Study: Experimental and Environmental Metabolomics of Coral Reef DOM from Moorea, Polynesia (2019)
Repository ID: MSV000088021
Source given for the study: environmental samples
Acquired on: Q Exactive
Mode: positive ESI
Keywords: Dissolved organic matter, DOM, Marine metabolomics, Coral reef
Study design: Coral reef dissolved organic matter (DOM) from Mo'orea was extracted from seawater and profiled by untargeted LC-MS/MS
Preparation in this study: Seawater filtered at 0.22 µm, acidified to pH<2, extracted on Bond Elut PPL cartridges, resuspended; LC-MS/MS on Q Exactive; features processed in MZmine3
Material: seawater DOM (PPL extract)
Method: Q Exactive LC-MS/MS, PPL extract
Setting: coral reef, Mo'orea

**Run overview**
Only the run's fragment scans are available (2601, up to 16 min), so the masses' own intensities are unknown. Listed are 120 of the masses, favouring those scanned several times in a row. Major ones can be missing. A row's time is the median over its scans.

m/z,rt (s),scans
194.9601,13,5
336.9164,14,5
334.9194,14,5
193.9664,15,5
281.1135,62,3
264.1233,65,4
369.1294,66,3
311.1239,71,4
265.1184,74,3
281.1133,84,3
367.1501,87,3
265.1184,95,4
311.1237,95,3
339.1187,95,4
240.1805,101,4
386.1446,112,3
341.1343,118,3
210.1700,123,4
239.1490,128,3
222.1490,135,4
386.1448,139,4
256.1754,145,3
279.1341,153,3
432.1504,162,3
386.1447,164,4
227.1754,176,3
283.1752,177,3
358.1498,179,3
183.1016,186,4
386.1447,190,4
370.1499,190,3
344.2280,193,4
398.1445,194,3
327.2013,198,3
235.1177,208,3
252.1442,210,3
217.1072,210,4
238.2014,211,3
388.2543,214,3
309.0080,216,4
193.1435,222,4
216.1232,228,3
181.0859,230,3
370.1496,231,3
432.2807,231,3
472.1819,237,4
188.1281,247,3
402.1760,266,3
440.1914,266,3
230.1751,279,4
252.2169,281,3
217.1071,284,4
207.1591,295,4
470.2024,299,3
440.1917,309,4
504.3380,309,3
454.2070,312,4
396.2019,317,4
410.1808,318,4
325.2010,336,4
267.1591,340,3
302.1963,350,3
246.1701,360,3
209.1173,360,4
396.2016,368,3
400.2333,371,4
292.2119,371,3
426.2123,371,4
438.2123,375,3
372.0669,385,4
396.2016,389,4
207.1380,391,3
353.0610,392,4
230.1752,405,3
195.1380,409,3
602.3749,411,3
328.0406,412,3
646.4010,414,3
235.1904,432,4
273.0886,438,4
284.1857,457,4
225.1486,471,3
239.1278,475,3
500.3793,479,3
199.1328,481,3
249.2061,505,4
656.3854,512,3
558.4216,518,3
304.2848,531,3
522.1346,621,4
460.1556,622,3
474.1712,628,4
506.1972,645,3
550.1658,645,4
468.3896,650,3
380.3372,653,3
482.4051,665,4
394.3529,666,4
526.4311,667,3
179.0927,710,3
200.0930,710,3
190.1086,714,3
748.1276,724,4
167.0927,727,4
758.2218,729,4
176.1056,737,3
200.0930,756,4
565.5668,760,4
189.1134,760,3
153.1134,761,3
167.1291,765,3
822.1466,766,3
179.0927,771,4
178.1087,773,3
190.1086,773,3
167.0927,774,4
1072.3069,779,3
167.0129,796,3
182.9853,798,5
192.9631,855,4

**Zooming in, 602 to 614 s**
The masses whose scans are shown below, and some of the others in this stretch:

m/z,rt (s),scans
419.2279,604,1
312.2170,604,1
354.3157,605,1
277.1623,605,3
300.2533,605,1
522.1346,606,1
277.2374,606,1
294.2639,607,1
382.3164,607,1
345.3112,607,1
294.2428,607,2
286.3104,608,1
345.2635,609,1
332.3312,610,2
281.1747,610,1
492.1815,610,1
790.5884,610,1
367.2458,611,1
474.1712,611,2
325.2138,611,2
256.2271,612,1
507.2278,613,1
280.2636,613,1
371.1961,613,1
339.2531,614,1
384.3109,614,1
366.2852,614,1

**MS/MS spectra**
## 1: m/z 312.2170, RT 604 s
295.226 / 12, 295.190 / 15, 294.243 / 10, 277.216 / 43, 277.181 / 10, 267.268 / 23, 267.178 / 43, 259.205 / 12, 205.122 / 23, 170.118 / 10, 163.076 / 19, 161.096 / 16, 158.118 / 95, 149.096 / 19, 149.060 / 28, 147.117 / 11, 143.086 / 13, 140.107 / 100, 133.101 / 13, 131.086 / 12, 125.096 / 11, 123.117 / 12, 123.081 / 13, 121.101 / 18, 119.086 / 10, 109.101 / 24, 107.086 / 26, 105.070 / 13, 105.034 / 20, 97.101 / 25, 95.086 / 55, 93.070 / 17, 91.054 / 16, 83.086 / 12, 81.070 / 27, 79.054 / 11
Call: Ion formula C17H30NO4+; adduct and structure open. Confidence 0.97.
Peaks: 79.054 = C6H7+; 81.070 = C6H9+; 83.086 = C6H11+; 91.054 = C7H7+; 93.070 = C7H9+; 95.086 = C7H11+; 97.101 = C7H13+; 105.034 = C7H5O+; 105.070 = C8H9+; 107.086 = C8H11+; 109.101 = C8H13+; 119.086 = C9H11+; 121.101 = C9H13+; 123.081 = C8H11O+; 123.117 = C9H15+; 125.096 = C8H13O+; 131.086 = C10H11+; 133.101 = C10H13+; 143.086 = C11H11+; 147.117 = C11H15+; 149.060 = C9H9O2+; 149.096 = C10H13O+; 158.118 = C8H16NO2+; 161.096 = C11H13O+; 163.076 = C10H11O2+; 170.118 = C9H16NO2+; 277.181 = C17H25O3+; 295.190 = C17H27O4+

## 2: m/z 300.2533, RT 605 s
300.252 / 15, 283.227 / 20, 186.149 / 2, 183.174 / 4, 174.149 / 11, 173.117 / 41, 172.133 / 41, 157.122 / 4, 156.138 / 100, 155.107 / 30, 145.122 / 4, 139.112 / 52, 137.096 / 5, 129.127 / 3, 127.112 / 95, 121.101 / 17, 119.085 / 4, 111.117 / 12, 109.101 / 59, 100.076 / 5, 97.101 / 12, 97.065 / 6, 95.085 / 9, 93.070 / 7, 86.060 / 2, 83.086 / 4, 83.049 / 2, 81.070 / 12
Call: Ion formula C17H34NO3+; adduct and structure open. Confidence 0.99.
Peaks: 81.070 = C6H9+; 93.070 = C7H9+; 95.085 = C7H11+; 97.065 = C6H9O+; 97.101 = C7H13+; 100.076 = C5H10NO+; 109.101 = C8H13+; 111.117 = C8H15+; 119.085 = C9H11+; 121.101 = C9H13+; 127.112 = C8H15O+; 137.096 = C9H13O+; 139.112 = C9H15O+; 155.107 = C9H15O2+; 156.138 = C9H18NO+; 172.133 = C9H18NO2+; 173.117 = C9H17O3+; 174.149 = C9H20NO2+; 283.227 = C17H31O3+; 300.252 = precursor

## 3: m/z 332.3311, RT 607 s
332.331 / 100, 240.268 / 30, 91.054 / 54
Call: Benzyl-dimethyl-tetradecylammonium, CCCCCCCCCCCCCC[N+](C)(C)Cc1ccccc1 or a close isomer (C23H42N, [M]+). Confidence 0.97. Class: Benzene and substituted derivatives.
Peaks: 91.054 = C7H7+; 240.268 = C16H34N+; 332.331 = precursor

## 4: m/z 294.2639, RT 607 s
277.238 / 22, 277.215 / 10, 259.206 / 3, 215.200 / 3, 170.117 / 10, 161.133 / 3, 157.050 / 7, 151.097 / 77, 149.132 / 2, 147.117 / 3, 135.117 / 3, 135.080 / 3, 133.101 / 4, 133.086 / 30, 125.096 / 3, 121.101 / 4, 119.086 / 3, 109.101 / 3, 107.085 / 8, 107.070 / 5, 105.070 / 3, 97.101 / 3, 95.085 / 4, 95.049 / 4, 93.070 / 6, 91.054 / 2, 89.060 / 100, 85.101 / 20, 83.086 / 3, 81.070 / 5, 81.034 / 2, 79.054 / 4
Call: Ion C15H36NO4+, likely [M+NH4]+ of C15H32O4; structure open. Confidence 0.95. Class: Organooxygen compounds.
Candidates for C15H32O4 [M+NH4]+, with the chance of each: 2-[2-(2-nonoxyethoxy)ethoxy]ethanol, CCCCCCCCCOCCOCCOCCO: 0.45; 2-[2-[2-(7-methyloctoxy)ethoxy]ethoxy]ethanol, CC(C)CCCCCCOCCOCCOCCO: 0.04; something else: 0.51
Peaks: 81.070 = C6H9+; 85.101 = C6H13+; 93.070 = C7H9+; 107.070 = C4H11O3+; 107.085 = C8H11+; 133.101 = C10H13+; 151.097 = C6H15O4+; 277.238 = C15H33O4+

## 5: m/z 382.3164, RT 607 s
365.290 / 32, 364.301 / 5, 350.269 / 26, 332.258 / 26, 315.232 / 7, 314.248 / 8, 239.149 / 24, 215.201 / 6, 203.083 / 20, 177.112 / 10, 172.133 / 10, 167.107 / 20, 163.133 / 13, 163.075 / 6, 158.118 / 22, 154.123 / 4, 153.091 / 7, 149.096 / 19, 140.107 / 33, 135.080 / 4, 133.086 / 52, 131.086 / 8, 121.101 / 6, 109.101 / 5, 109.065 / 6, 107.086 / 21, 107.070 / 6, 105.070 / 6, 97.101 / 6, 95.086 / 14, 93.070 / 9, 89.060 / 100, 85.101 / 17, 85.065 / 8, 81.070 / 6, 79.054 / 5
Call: Ion formula C19H44NO6+; adduct and structure open. Confidence 1.00. Class: Organooxygen compounds.
Peaks: 79.054 = C6H7+; 81.070 = C6H9+; 85.065 = C5H9O+; 85.101 = C6H13+; 89.060 = C4H9O2+; 93.070 = C7H9+; 95.086 = C7H11+; 97.101 = C7H13+; 105.070 = C8H9+; 107.070 = C4H11O3+; 107.086 = C8H11+; 109.065 = C7H9O+; 109.101 = C8H13+; 121.101 = C9H13+; 131.086 = C10H11+; 133.086 = C6H13O3+; 135.080 = C9H11O+; 149.096 = C10H13O+; 153.091 = C9H13O2+; 154.123 = C9H16NO+; 158.118 = C8H16NO2+; 163.133 = C8H19O3+; 167.107 = C10H15O2+; 172.133 = C9H18NO2+; 177.112 = C8H17O4+; 239.149 = C10H23O6+; 365.290 = C19H41O6+

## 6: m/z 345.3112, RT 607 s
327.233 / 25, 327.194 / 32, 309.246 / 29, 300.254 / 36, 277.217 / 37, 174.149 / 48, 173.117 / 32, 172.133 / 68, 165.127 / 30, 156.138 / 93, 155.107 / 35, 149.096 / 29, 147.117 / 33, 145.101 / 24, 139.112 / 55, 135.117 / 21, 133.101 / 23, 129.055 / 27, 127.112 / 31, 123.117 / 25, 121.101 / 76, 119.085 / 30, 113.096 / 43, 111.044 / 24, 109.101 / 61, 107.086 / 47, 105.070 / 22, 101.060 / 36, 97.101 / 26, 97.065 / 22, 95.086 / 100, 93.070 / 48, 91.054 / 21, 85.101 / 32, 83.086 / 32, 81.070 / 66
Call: Best ion formula, uncertain: C19H41N2O3+. Another ion of the same compound would help confirm this. Confidence 0.71.
Peaks: 81.070 = C6H9+; 83.086 = C6H11+; 85.101 = C6H13+; 91.054 = C7H7+; 93.070 = C7H9+; 95.086 = C7H11+; 97.065 = C6H9O+; 97.101 = C7H13+; 101.060 = C5H9O2+; 105.070 = C8H9+; 107.086 = C8H11+; 109.101 = C8H13+; 111.044 = C6H7O2+; 113.096 = C7H13O+; 119.085 = C9H11+; 121.101 = C9H13+; 123.117 = C9H15+; 127.112 = C8H15O+; 129.055 = C6H9O3+; 133.101 = C10H13+; 135.117 = C10H15+; 139.112 = C9H15O+; 145.101 = C11H13+; 147.117 = C11H15+; 149.096 = C10H13O+; 155.107 = C9H15O2+; 156.138 = C9H18NO+; 165.127 = C11H17O+; 172.133 = C9H18NO2+; 173.117 = C9H17O3+; 174.149 = C9H20NO2+; 300.254 = C17H34NO3+

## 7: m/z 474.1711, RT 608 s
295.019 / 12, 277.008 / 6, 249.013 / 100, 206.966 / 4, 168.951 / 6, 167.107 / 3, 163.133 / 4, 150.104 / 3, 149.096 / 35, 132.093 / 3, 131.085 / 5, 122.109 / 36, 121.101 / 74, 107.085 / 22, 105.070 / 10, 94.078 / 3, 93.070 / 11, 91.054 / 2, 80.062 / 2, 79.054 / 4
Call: Small ions: 149.096 C10H13O+, 131.085 C10H11+, 121.101 C9H13+, 107.085 C8H11+, 105.070 C8H9+, 93.070 C7H9+. No confident formula. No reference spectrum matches.

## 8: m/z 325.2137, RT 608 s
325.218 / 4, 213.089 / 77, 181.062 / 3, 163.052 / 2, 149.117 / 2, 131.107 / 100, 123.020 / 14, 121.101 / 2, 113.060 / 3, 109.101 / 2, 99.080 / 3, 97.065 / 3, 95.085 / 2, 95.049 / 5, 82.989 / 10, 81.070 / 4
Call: Best ion formula, uncertain: C15H34O5P+. Confidence 0.78.
Peaks: 82.989 = H4O3P+; 95.049 = C6H7O+; 123.020 = C3H8O3P+; 131.107 = C7H15O2+; 213.089 = C7H18O5P+; 325.218 = precursor

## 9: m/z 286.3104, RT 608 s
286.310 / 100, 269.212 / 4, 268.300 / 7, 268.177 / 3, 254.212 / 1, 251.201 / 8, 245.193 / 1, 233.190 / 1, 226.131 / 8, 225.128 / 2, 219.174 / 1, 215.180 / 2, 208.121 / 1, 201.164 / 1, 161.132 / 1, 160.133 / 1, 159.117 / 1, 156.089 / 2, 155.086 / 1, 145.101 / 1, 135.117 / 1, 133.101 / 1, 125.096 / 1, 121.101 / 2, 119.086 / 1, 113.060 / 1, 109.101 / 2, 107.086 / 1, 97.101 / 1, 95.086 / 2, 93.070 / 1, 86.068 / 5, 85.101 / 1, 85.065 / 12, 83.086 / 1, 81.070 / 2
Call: Best ion formula, uncertain: C18H40NO+.

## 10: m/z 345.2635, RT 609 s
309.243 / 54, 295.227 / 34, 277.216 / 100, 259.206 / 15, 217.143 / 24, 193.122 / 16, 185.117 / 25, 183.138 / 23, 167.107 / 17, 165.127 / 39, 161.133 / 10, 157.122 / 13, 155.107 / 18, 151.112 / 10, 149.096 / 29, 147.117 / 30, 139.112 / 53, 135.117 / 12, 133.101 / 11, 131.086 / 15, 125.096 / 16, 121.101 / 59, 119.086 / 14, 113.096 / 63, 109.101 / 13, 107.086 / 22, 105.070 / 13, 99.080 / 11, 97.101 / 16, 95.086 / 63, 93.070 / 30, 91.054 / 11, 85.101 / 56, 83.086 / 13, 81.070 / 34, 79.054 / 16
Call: Tentatively the lipid FA 18:1;O3 methyl ester (C19H36O5, [M+H]+). Confidence 0.54.
Peaks: 79.054 = C6H7+; 81.070 = C6H9+; 83.086 = C6H11+; 85.101 = C6H13+; 91.054 = C7H7+; 93.070 = C7H9+; 95.086 = C7H11+; 97.101 = C7H13+; 99.080 = C6H11O+; 105.070 = C8H9+; 107.086 = C8H11+; 109.101 = C8H13+; 113.096 = C7H13O+; 119.086 = C9H11+; 121.101 = C9H13+; 125.096 = C8H13O+; 131.086 = C10H11+; 133.101 = C10H13+; 135.117 = C10H15+; 139.112 = C9H15O+; 147.117 = C11H15+; 149.096 = C10H13O+; 151.112 = C10H15O+; 155.107 = C9H15O2+; 157.122 = C9H17O2+; 161.133 = C12H17+; 165.127 = C11H17O+; 167.107 = C10H15O2+; 183.138 = C11H19O2+; 185.117 = C10H17O3+; 217.143 = C11H21O4+; 259.206 = C18H27O+; 277.216 = C18H29O2+; 295.227 = C18H31O3+; 309.243 = C19H33O3+

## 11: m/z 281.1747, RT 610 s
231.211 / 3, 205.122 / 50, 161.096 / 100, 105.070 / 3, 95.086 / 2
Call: Ion C16H25O4+, likely [M+H]+ of C16H24O4; structure open. Confidence 1.00.
Candidates for C16H24O4 [M+H]+, with the chance of each: COCCOCCOC(=O)c1ccc(C(C)(C)C)cc1 (in silico): 0.18; something else: 0.82
Peaks: 161.096 = C11H13O+; 205.122 = C13H17O2+

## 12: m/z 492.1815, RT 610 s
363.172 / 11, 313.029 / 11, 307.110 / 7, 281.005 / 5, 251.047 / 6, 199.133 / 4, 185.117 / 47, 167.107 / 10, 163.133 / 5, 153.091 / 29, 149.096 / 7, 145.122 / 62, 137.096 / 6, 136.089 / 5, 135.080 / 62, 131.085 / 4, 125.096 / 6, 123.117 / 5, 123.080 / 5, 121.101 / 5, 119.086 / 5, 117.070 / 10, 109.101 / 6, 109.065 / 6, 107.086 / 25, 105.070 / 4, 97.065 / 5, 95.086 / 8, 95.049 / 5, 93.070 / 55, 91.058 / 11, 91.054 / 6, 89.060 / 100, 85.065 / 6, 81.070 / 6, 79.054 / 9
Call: Small ions: 167.107 C10H15O2+, 153.091 C9H13O2+, 149.096 C10H13O+, 145.122 C8H17O2+, 137.096 C9H13O+, 135.080 C9H11O+, 125.096 C8H13O+, 123.117 C9H15+, 117.070 C9H9+, 109.101 C8H13+, 109.065 C7H9O+, 107.086 C8H11+, 95.086 C7H11+, 95.049 C6H7O+, 93.070 C7H9+, 89.060 C4H9O2+, 85.065 C5H9O+, 81.070 C6H9+, 79.054 C6H7+. Commonly read as 89.060 (polyethylene glycol unit), though other structures fit. Formula candidates: C21H35NO8PS+, score 0.08. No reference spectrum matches.

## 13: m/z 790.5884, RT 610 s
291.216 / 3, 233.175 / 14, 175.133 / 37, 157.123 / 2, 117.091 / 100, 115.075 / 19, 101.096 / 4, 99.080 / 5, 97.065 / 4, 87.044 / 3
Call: [M+NH4]+ of C39H80O14, probably CC(O)COC(C)COC(C)COC(C)COC(C)COC(C)COC(C)COC(C)COC(C)COC(C)COC(C)COC(C)COC(C)CO. Confidence 0.76. Class: Organooxygen compounds.
Candidates for C39H80O14 [M+NH4]+, with the chance of each: CC(O)COC(C)COC(C)COC(C)COC(C)COC(C)COC(C)COC(C)COC(C)COC(C)COC(C)COC(C)COC(C)CO: 0.76; something else: 0.24
Peaks: 97.065 = C6H9O+; 99.080 = C6H11O+; 101.096 = C6H13O+; 115.075 = C6H11O2+; 117.091 = C6H13O2+; 175.133 = C9H19O3+; 233.175 = C12H25O4+

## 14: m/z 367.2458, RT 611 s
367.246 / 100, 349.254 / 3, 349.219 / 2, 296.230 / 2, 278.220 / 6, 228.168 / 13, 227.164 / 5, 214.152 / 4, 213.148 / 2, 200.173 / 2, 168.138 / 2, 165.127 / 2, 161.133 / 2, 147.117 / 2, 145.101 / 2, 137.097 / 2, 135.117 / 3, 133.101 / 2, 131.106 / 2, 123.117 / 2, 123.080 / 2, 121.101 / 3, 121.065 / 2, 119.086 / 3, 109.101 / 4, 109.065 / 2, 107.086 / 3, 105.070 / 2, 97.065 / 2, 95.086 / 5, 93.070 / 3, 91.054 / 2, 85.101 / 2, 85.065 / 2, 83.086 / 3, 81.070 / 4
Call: Appears at about the same time as scan 10, and together they fit one molecule, C19H36O5, as [M+H]+ there and [M+Na]+ here. So this ion is probably C19H36NaO5+.
Peaks: 81.070 = C6H9+; 83.086 = C6H11+; 85.065 = C5H9O+; 85.101 = C6H13+; 91.054 = C7H7+; 93.070 = C7H9+; 95.086 = C7H11+; 97.065 = C6H9O+; 105.070 = C8H9+; 107.086 = C8H11+; 109.065 = C7H9O+; 109.101 = C8H13+; 119.086 = C9H11+; 121.065 = C8H9O+; 121.101 = C9H13+; 123.080 = C8H11O+; 123.117 = C9H15+; 131.106 = C7H15O2+; 133.101 = C10H13+; 135.117 = C10H15+; 137.097 = C9H13O+; 145.101 = C11H13+; 147.117 = C11H15+; 161.133 = C12H17+; 165.127 = C11H17O+; 213.148 = C12H21O3+; 227.164 = C13H23O3+; 367.246 = precursor

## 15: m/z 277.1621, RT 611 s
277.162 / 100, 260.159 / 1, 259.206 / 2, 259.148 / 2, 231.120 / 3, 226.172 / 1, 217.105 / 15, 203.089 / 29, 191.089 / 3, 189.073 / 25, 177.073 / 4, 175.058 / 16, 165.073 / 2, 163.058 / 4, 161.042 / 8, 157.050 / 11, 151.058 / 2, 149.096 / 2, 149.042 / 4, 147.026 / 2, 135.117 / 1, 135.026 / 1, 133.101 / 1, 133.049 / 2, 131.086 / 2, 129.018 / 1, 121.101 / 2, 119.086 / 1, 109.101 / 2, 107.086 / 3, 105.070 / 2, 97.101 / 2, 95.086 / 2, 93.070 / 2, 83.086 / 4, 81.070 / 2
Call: Ion formula C17H25OS+; adduct and structure open. Confidence 0.91.
Peaks: 81.070 = C6H9+; 83.086 = C6H11+; 93.070 = C7H9+; 95.086 = C7H11+; 97.101 = C7H13+; 105.070 = C8H9+; 107.086 = C8H11+; 109.101 = C8H13+; 119.086 = C9H11+; 121.101 = C9H13+; 131.086 = C10H11+; 133.101 = C10H13+; 135.026 = C8H7S+; 135.117 = C10H15+; 147.026 = C9H7S+; 149.042 = C9H9S+; 149.096 = C10H13O+; 151.058 = C9H11S+; 161.042 = C10H9S+; 163.058 = C10H11S+; 165.073 = C10H13S+; 175.058 = C11H11S+; 177.073 = C11H13S+; 189.073 = C12H13S+; 191.089 = C12H15S+; 203.089 = C13H15S+; 217.105 = C14H17S+; 231.120 = C15H19S+; 277.162 = precursor

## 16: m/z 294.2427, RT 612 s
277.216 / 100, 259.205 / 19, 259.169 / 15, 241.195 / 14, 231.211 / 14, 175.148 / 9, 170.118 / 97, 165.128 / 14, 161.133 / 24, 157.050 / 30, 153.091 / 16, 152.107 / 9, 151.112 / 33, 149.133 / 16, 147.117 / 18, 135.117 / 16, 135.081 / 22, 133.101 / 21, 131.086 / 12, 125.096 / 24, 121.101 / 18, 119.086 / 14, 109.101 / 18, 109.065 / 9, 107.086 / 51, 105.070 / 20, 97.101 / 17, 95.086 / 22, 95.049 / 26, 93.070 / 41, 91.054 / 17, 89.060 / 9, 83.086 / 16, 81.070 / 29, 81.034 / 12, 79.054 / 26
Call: Ion formula C18H32NO2+; adduct and structure open. Confidence 0.93.
Peaks: 79.054 = C6H7+; 81.034 = C5H5O+; 81.070 = C6H9+; 83.086 = C6H11+; 91.054 = C7H7+; 93.070 = C7H9+; 95.049 = C6H7O+; 95.086 = C7H11+; 97.101 = C7H13+; 105.070 = C8H9+; 107.086 = C8H11+; 109.065 = C7H9O+; 109.101 = C8H13+; 119.086 = C9H11+; 121.101 = C9H13+; 125.096 = C8H13O+; 131.086 = C10H11+; 133.101 = C10H13+; 135.081 = C9H11O+; 135.117 = C10H15+; 147.117 = C11H15+; 149.133 = C11H17+; 151.112 = C10H15O+; 152.107 = C9H14NO+; 153.091 = C9H13O2+; 161.133 = C12H17+; 165.128 = C11H17O+; 170.118 = C9H16NO2+; 175.148 = C13H19+; 231.211 = C17H27+; 241.195 = C18H25+; 259.205 = C18H27O+; 277.216 = C18H29O2+

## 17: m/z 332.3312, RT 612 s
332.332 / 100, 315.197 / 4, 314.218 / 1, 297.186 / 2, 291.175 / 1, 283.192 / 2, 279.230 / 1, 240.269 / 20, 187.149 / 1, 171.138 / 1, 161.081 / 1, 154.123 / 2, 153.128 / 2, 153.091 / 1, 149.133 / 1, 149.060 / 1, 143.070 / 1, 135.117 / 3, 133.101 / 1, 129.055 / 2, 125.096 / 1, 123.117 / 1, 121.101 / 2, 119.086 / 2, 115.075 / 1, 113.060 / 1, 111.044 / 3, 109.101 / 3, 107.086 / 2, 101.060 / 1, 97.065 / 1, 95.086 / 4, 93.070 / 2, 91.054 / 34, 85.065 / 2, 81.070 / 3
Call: Ion formula C23H42N+; adduct and structure open. A better scan would help confirm this. Confidence 0.97.
Peaks: 81.070 = C6H9+; 91.054 = C7H7+; 93.070 = C7H9+; 95.086 = C7H11+; 107.086 = C8H11+; 109.101 = C8H13+; 119.086 = C9H11+; 121.101 = C9H13+; 135.117 = C10H15+; 240.269 = C16H34N+; 332.332 = precursor

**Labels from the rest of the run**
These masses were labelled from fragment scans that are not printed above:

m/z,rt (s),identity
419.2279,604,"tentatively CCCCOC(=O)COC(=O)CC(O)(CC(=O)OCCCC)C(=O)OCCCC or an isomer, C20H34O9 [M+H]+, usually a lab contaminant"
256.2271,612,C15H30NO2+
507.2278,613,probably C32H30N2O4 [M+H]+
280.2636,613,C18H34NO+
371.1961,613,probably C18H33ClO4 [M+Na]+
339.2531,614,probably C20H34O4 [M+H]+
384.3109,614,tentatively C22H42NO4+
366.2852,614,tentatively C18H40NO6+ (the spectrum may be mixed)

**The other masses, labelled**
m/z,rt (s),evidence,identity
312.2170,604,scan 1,C17H30NO4+
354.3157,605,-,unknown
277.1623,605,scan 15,C17H25OS+
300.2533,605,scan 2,C17H34NO3+
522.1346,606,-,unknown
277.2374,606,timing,probably [M+H]+ of the molecule that gives 294.2639 (C15H32O4)
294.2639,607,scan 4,probably C15H32O4 [M+NH4]+
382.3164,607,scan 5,C19H44NO6+
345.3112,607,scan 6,tentatively C19H41N2O3+
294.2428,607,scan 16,C18H32NO2+
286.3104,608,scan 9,tentatively C18H40NO+
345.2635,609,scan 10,"tentatively FA 18:1;O3 methyl ester, C19H36O5 [M+H]+"
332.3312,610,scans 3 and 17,"Benzyl-dimethyl-tetradecylammonium or an isomer, C23H42N [M]+, usually a lab contaminant"
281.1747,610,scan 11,probably C16H24O4 [M+H]+
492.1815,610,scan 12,unknown
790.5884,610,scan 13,"likely CC(O)COC(C)COC(C)COC(C)COC(C)COC(C)COC(C)COC(C)COC(C)COC(C)COC(C)COC(C)COC(C)CO, C39H80O14 [M+NH4]+, usually a lab contaminant"
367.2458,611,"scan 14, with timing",probably [M+Na]+ of the molecule that gives 345.2635 (tentatively FA 18:1;O3 methyl ester)
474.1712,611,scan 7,unknown
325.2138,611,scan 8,tentatively C15H34O5P+

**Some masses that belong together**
- At 607 s, 2 masses probably come from one molecule, C15H32O4: 294.2639 [M+NH4]+ and 277.2374 [M+H]+.
- At 609 s, 2 masses probably come from one molecule, tentatively FA 18:1;O3 methyl ester (C19H36O5): 345.2635 [M+H]+ and 367.2458 [M+Na]+.